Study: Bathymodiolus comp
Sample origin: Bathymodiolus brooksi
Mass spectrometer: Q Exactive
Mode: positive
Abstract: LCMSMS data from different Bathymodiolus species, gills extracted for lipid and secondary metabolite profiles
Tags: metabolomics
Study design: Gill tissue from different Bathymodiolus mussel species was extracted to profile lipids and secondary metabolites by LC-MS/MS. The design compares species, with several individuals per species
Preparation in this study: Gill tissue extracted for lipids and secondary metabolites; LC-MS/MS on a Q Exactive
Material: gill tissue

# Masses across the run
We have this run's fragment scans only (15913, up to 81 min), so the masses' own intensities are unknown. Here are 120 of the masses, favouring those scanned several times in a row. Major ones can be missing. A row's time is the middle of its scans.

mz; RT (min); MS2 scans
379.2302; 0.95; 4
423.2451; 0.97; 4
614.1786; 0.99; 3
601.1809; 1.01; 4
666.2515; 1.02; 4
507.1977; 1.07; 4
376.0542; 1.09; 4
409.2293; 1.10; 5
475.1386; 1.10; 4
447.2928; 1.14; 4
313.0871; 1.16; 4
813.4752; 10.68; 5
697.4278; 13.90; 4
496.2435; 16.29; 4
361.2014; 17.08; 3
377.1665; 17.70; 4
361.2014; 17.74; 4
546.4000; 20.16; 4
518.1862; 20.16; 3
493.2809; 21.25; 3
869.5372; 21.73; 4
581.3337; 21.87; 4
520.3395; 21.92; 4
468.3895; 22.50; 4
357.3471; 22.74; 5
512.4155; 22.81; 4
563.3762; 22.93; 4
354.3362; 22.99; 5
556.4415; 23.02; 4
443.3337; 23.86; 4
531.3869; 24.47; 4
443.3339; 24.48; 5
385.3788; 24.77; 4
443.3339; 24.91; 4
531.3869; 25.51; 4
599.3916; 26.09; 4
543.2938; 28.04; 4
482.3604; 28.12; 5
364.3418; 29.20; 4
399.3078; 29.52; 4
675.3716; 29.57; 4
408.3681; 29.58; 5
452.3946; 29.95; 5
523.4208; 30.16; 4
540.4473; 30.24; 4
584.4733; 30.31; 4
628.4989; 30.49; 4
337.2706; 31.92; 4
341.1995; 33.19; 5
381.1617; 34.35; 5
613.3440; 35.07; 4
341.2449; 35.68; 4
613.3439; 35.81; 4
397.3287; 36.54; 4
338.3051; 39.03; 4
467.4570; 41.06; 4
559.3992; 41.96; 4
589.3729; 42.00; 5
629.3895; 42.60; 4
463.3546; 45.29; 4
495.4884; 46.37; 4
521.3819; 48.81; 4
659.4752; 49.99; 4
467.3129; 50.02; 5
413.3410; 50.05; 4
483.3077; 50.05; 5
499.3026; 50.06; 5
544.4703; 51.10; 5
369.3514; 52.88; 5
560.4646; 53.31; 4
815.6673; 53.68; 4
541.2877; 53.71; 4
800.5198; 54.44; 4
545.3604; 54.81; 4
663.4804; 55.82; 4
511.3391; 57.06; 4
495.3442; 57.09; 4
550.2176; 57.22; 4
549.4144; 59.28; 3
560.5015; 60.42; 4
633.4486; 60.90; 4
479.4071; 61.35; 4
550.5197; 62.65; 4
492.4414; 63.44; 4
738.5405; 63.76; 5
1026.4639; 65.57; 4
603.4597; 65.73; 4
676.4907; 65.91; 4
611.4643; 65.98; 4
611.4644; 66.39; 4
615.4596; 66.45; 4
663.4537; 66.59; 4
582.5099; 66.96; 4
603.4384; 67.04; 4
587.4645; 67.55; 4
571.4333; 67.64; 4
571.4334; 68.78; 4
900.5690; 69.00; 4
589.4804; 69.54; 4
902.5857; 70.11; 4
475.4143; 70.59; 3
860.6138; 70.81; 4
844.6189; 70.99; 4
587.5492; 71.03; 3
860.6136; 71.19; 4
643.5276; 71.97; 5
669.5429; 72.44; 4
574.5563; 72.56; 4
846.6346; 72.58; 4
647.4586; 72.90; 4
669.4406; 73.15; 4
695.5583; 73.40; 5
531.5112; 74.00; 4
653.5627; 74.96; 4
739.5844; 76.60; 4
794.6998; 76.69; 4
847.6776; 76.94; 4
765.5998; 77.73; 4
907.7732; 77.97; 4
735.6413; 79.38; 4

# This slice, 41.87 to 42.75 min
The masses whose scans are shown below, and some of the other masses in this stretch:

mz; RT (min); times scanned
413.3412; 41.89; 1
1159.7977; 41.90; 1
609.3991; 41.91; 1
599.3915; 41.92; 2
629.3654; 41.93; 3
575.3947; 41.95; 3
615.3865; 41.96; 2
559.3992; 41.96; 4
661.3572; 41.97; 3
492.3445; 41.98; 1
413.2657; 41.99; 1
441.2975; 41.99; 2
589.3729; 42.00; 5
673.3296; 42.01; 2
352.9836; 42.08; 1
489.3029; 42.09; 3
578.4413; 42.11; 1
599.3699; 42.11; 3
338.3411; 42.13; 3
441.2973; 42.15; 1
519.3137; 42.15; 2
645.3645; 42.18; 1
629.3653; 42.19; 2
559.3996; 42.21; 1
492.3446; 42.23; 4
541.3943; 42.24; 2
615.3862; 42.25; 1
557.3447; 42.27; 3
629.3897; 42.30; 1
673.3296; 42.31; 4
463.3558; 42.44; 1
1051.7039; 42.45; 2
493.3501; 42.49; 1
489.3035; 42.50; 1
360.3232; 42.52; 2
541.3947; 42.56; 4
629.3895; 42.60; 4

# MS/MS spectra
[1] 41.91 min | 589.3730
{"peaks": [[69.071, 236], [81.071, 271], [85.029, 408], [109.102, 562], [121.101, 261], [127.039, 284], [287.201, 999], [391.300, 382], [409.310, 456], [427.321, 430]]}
Tentative composition C34H53O8+. A better scan would help confirm this. (p = 0.83).
Assigned peaks:
  69.071 = C5H9+
  81.071 = C6H9+
  85.029 = C4H5O2+
  109.102 = C8H13+
  121.101 = C9H13+
  127.039 = C6H7O3+
  287.201 = C19H27O2+
  391.300 = C28H39O+

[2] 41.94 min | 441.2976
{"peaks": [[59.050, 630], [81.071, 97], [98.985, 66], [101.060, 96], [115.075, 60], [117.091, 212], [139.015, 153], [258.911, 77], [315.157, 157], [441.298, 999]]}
[M+Na]+ of C26H42O4; a weak lead is Diisononyl phthalate, CC(C)CCCCCCOC(=O)c1ccccc1C(=O)OCCCCCCC(C)C or something close to it. (p = 0.55).
Assigned peaks:
  59.050 = C3H7O+
  81.071 = C6H9+
  101.060 = C5H9O2+
  115.075 = C6H11O2+
  117.091 = C6H13O2+
  441.298 = precursor

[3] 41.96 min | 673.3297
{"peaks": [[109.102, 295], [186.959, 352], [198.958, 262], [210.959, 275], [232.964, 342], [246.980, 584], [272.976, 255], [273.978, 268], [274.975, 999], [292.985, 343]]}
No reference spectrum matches. No confident formula. Fragments with one fitting formula: 109.102 C8H13+.

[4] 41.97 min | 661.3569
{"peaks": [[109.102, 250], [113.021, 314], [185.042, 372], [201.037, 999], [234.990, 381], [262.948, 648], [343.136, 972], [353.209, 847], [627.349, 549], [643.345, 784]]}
Ion C34H54NaO11+, likely [M+Na]+ of C34H54O11; structure open.

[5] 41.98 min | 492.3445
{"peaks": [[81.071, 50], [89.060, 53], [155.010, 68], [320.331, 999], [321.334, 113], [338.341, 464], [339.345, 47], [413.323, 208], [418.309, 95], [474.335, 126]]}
Composition C25H51NO6P+; not identified further.

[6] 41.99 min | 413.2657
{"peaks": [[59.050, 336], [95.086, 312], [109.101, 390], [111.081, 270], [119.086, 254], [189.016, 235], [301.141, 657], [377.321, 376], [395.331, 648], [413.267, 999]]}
Tentative composition C24H38NaO4+. (p = 0.74).
Assigned peaks:
  59.050 = C3H7O+
  95.086 = C7H11+
  109.101 = C8H13+
  111.081 = C7H11O+
  119.086 = C9H11+
  189.016 = C8H6NaO4+
  413.267 = precursor
Structure candidates for C24H38O4 [M+Na]+, most likely first:
  0.10 Apocholic acid, CC(CCC(=O)O)C1CCC2=C3CCC4CC(O)CCC4(C)C3CC(O)C21C
  0.90 other

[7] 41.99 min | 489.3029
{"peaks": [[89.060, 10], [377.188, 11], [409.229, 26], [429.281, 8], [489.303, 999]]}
Tentative composition C23H46NaO9+. This ion alone may not settle the call.

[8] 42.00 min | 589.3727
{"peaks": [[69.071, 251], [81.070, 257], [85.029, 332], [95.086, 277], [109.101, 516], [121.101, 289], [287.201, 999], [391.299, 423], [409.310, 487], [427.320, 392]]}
Tentative composition C34H53O8+. A better scan would help confirm this. (p = 0.81).
Assigned peaks:
  69.071 = C5H9+
  81.070 = C6H9+
  85.029 = C4H5O2+
  95.086 = C7H11+
  109.101 = C8H13+
  121.101 = C9H13+
  287.201 = C19H27O2+

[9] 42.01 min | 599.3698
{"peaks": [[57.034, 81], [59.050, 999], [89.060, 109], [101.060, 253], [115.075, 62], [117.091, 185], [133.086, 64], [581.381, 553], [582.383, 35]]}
Ion C34H56KO6+, likely [M+K]+ of C34H56O6; structure open. This ion alone may not settle the call. (p = 0.87).
Assigned peaks:
  57.034 = C3H5O+
  59.050 = C3H7O+
  101.060 = C5H9O2+
  115.075 = C6H11O2+
  117.091 = C6H13O2+

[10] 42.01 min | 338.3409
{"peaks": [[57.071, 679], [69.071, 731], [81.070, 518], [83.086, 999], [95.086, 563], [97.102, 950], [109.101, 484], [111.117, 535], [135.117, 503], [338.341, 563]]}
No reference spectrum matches. Tentative formulas, best first: C22H44NO+ 0.52. If right, neutral C22H43NO, [M+H]+. Assuming C22H44NO+: fragment formulas: 135.117 C10H15+, 111.117 C8H15+, 109.101 C8H13+, 97.102 C7H13+, 95.086 C7H11+, 83.086 C6H11+, 81.070 C6H9+, 69.071 C5H9+, 57.071 C4H9+.

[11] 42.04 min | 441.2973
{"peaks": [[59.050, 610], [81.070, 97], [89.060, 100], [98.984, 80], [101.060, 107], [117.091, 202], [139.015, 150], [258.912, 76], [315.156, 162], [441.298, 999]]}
[M+Na]+ of C26H42O4; a weak lead is Diisononyl phthalate, CC(C)CCCCCCOC(=O)c1ccccc1C(=O)OCCCCCCC(C)C or something close to it. (p = 0.55).
Assigned peaks:
  59.050 = C3H7O+
  81.070 = C6H9+
  101.060 = C5H9O2+
  117.091 = C6H13O2+
  441.298 = precursor

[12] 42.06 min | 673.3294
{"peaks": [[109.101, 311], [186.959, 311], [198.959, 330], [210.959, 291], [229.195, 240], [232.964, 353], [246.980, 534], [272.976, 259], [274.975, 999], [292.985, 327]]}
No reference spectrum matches. No confident formula. Fragments with one fitting formula: 109.101 C8H13+.

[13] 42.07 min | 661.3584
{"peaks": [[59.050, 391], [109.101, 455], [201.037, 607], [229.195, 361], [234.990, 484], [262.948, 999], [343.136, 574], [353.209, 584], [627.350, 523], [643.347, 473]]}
Ion C34H54NaO11+, likely [M+Na]+ of C34H54O11; structure open. (p = 0.81).
Assigned peaks:
  59.050 = C3H7O+
  109.101 = C8H13+
  201.037 = C6H10NaO6+
  229.195 = C17H25+
  353.209 = C21H30NaO3+
  643.347 = C34H52NaO10+ (H2O lost)

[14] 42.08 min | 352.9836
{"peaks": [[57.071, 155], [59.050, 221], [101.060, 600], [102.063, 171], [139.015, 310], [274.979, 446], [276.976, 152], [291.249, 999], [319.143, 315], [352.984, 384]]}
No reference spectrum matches. No confident formula. Fragments with one fitting formula: 101.060 C5H9O2+.

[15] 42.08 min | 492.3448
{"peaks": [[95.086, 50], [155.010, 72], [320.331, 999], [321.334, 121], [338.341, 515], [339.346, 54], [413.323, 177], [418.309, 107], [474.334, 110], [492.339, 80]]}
Composition C25H51NO6P+; not identified further.

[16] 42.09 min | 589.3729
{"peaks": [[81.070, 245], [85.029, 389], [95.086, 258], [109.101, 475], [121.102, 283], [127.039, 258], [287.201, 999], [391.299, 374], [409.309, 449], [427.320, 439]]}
Tentative composition C34H53O8+. A better scan would help confirm this. (p = 0.84).
Assigned peaks:
  81.070 = C6H9+
  85.029 = C4H5O2+
  95.086 = C7H11+
  109.101 = C8H13+
  121.102 = C9H13+
  127.039 = C6H7O3+
  287.201 = C19H27O2+

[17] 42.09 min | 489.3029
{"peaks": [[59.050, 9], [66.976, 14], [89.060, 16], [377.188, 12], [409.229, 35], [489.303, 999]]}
Tentative composition C23H46NaO9+. This ion alone may not settle the call.

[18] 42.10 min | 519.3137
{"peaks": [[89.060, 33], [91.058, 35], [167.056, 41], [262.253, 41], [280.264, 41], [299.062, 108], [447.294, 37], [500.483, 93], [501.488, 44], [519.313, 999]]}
Likely siloxane background ion. A better scan would help confirm this. (p = 0.93)

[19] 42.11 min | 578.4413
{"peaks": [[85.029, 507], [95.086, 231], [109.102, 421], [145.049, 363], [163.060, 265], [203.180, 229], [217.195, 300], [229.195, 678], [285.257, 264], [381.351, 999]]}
Ion C34H60NO6+, likely [M+NH4]+ of C34H56O6; structure open. (p = 0.99).
Assigned peaks:
  85.029 = C4H5O2+
  95.086 = C7H11+
  109.102 = C8H13+
  145.049 = C6H9O4+
  163.060 = C6H11O5+
  203.180 = C15H23+
  217.195 = C16H25+
  229.195 = C17H25+

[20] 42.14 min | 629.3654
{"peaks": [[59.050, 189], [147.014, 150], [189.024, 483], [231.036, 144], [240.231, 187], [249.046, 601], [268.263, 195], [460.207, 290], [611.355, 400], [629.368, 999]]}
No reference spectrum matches. No confident formula.

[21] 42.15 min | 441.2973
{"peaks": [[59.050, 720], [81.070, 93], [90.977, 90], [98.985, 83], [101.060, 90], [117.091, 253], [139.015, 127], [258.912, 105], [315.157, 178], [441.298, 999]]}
[M+Na]+ of C26H42O4; a weak lead is Diisononyl phthalate, CC(C)CCCCCCOC(=O)c1ccccc1C(=O)OCCCCCCC(C)C or something close to it. (p = 0.55).
Assigned peaks:
  59.050 = C3H7O+
  81.070 = C6H9+
  101.060 = C5H9O2+
  117.091 = C6H13O2+
  441.298 = precursor

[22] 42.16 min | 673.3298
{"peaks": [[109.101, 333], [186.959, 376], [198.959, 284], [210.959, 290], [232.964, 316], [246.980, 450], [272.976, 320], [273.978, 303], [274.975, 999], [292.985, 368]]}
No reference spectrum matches. No confident formula. Fragments with one fitting formula: 109.101 C8H13+.

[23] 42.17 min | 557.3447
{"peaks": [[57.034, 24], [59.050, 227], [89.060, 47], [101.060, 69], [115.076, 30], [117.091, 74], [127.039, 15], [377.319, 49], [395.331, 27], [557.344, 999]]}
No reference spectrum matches. No confident formula. Fragments with one fitting formula: 127.039 C6H7O3+, 117.091 C6H13O2+, 115.076 C6H11O2+, 101.060 C5H9O2+, 89.060 C4H9O2+, 57.034 C3H5O+. Commonly read as 89.060 (polyethylene glycol unit), though other structures fit.

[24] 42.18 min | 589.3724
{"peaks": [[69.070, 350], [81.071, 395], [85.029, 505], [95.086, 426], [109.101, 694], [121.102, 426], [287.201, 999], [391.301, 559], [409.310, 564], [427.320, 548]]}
Tentative composition C34H53O8+. A better scan would help confirm this. (p = 0.64).
Assigned peaks:
  69.070 = C5H9+
  81.071 = C6H9+
  85.029 = C4H5O2+
  95.086 = C7H11+
  109.101 = C8H13+
  121.102 = C9H13+
  287.201 = C19H27O2+
  391.301 = C28H39O+

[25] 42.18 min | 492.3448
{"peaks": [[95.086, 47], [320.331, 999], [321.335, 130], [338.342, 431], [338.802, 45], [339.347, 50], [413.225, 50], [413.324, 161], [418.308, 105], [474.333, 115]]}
Composition C25H51NO6P+; not identified further.

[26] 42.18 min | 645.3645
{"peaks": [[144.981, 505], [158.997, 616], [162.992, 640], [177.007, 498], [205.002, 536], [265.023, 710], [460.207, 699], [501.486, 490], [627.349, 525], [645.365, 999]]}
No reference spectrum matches. No confident formula.

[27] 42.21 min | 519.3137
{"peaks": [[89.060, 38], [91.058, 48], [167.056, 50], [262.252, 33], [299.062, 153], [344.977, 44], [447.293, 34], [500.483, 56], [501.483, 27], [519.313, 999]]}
Likely siloxane background ion. (p = 0.95)

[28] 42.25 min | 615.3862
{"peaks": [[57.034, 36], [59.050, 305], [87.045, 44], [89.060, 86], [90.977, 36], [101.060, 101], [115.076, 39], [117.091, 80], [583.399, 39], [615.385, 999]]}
Tentative composition C34H56NaO8+. (p = 0.66).
Assigned peaks:
  57.034 = C3H5O+
  59.050 = C3H7O+
  87.045 = C4H7O2+
  101.060 = C5H9O2+
  115.076 = C6H11O2+
  117.091 = C6H13O2+
  615.385 = precursor

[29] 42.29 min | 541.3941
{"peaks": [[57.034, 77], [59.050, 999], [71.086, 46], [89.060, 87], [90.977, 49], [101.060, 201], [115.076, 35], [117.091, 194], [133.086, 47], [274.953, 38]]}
Tentatively PPG (9), CC(O)COC(C)COC(C)COC(C)COC(C)COC(C)COC(C)COC(C)COC(C)CO (C27H56O10, [M+H]+). (p = 0.63). Likely class: Organooxygen compounds.
Assigned peaks:
  57.034 = C3H5O+
  59.050 = C3H7O+
  71.086 = C5H11+
  89.060 = C4H9O2+
  101.060 = C5H9O2+
  117.091 = C6H13O2+
  133.086 = C6H13O3+
Structure candidates for C27H56O10 [M+H]+, most likely first:
  0.63 PPG (9), CC(O)COC(C)COC(C)COC(C)COC(C)COC(C)COC(C)COC(C)COC(C)CO
  0.37 other

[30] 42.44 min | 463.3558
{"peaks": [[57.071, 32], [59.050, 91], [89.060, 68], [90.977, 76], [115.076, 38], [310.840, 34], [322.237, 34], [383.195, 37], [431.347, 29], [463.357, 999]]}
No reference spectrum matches. No confident formula. Fragments with one fitting formula: 115.076 C6H11O2+, 89.060 C4H9O2+. Commonly read as 89.060 (polyethylene glycol unit), though other structures fit.

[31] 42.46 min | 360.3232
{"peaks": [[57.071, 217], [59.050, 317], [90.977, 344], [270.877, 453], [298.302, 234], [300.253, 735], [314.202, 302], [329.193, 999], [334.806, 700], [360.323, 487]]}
Composition C22H43NNaO+; not identified further. This ion alone may not settle the call.

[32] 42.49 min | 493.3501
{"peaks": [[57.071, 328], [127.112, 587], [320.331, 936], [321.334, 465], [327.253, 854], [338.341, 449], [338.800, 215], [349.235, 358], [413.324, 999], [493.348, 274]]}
Composition C27H50NaO6+; not identified further.

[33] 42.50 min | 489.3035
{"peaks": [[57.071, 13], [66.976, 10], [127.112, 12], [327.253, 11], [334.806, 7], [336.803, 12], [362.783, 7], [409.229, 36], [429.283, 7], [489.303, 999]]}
Tentative composition C23H46NaO9+. This ion alone may not settle the call.

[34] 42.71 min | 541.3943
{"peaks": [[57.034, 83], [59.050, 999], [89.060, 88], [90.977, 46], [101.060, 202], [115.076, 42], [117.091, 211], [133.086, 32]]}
Tentatively PPG (9), CC(O)COC(C)COC(C)COC(C)COC(C)COC(C)COC(C)COC(C)COC(C)CO (C27H56O10, [M+H]+). (p = 0.63).
Assigned peaks:
  57.034 = C3H5O+
  59.050 = C3H7O+
  89.060 = C4H9O2+
  101.060 = C5H9O2+
  115.076 = C6H11O2+
  117.091 = C6H13O2+
Structure candidates for C27H56O10 [M+H]+, most likely first:
  0.63 PPG (9), CC(O)COC(C)COC(C)COC(C)COC(C)COC(C)COC(C)COC(C)COC(C)CO
  0.37 other

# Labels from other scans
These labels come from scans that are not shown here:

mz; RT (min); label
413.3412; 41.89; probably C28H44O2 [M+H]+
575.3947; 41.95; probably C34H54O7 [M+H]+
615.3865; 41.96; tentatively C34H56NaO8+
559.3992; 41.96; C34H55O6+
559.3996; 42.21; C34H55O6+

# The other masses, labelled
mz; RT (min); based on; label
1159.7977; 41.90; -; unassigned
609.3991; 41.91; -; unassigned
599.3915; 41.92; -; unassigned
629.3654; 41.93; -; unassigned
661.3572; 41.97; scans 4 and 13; probably C34H54O11 [M+Na]+
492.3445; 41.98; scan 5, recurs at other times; probably C25H51NO6P+ (perhaps background, or a peak's tail)
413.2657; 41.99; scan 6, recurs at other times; tentatively C24H38NaO4+ (perhaps background, or a peak's tail)
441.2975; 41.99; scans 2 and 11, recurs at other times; tentatively Diisononyl phthalate or an isomer, C26H42O4 [M+Na]+, usually a lab contaminant (perhaps background, or a peak's tail)
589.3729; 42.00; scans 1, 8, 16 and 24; tentatively C34H53O8+
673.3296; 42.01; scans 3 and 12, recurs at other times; unassigned (perhaps background, or a peak's tail)
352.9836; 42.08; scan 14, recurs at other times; unassigned (perhaps background, or a peak's tail)
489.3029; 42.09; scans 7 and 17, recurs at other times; tentatively C23H46NaO9+ (perhaps background, or a peak's tail)
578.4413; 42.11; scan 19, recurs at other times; probably C34H56O6 [M+NH4]+ (perhaps background, or a peak's tail)
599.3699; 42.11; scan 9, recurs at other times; probably C34H56O6 [M+K]+ (perhaps background, or a peak's tail)
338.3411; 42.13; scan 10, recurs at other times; unassigned (perhaps background, or a peak's tail)
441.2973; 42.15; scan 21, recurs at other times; tentatively Diisononyl phthalate or an isomer, C26H42O4 [M+Na]+, usually a lab contaminant (perhaps background, or a peak's tail)
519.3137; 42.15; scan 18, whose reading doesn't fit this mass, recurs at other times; unassigned (perhaps background, or a peak's tail)
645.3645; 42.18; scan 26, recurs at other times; unassigned (perhaps background, or a peak's tail)
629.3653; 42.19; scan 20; unassigned
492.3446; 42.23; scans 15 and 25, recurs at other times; probably C25H51NO6P+ (perhaps background, or a peak's tail)
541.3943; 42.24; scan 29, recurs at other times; tentatively PPG (9), C27H56O10 [M+H]+, usually a lab contaminant (perhaps background, or a peak's tail)
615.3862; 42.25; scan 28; tentatively C34H56NaO8+
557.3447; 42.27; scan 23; unassigned
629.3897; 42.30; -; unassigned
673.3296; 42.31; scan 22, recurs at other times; unassigned (perhaps background, or a peak's tail)
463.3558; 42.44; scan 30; unassigned
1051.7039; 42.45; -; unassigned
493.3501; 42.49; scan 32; probably C27H50NaO6+
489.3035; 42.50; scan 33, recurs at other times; tentatively C23H46NaO9+ (perhaps background, or a peak's tail)
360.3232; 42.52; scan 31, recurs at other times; probably C22H43NNaO+ (perhaps background, or a peak's tail)
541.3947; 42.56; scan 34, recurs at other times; tentatively PPG (9), C27H56O10 [M+H]+, usually a lab contaminant (perhaps background, or a peak's tail)
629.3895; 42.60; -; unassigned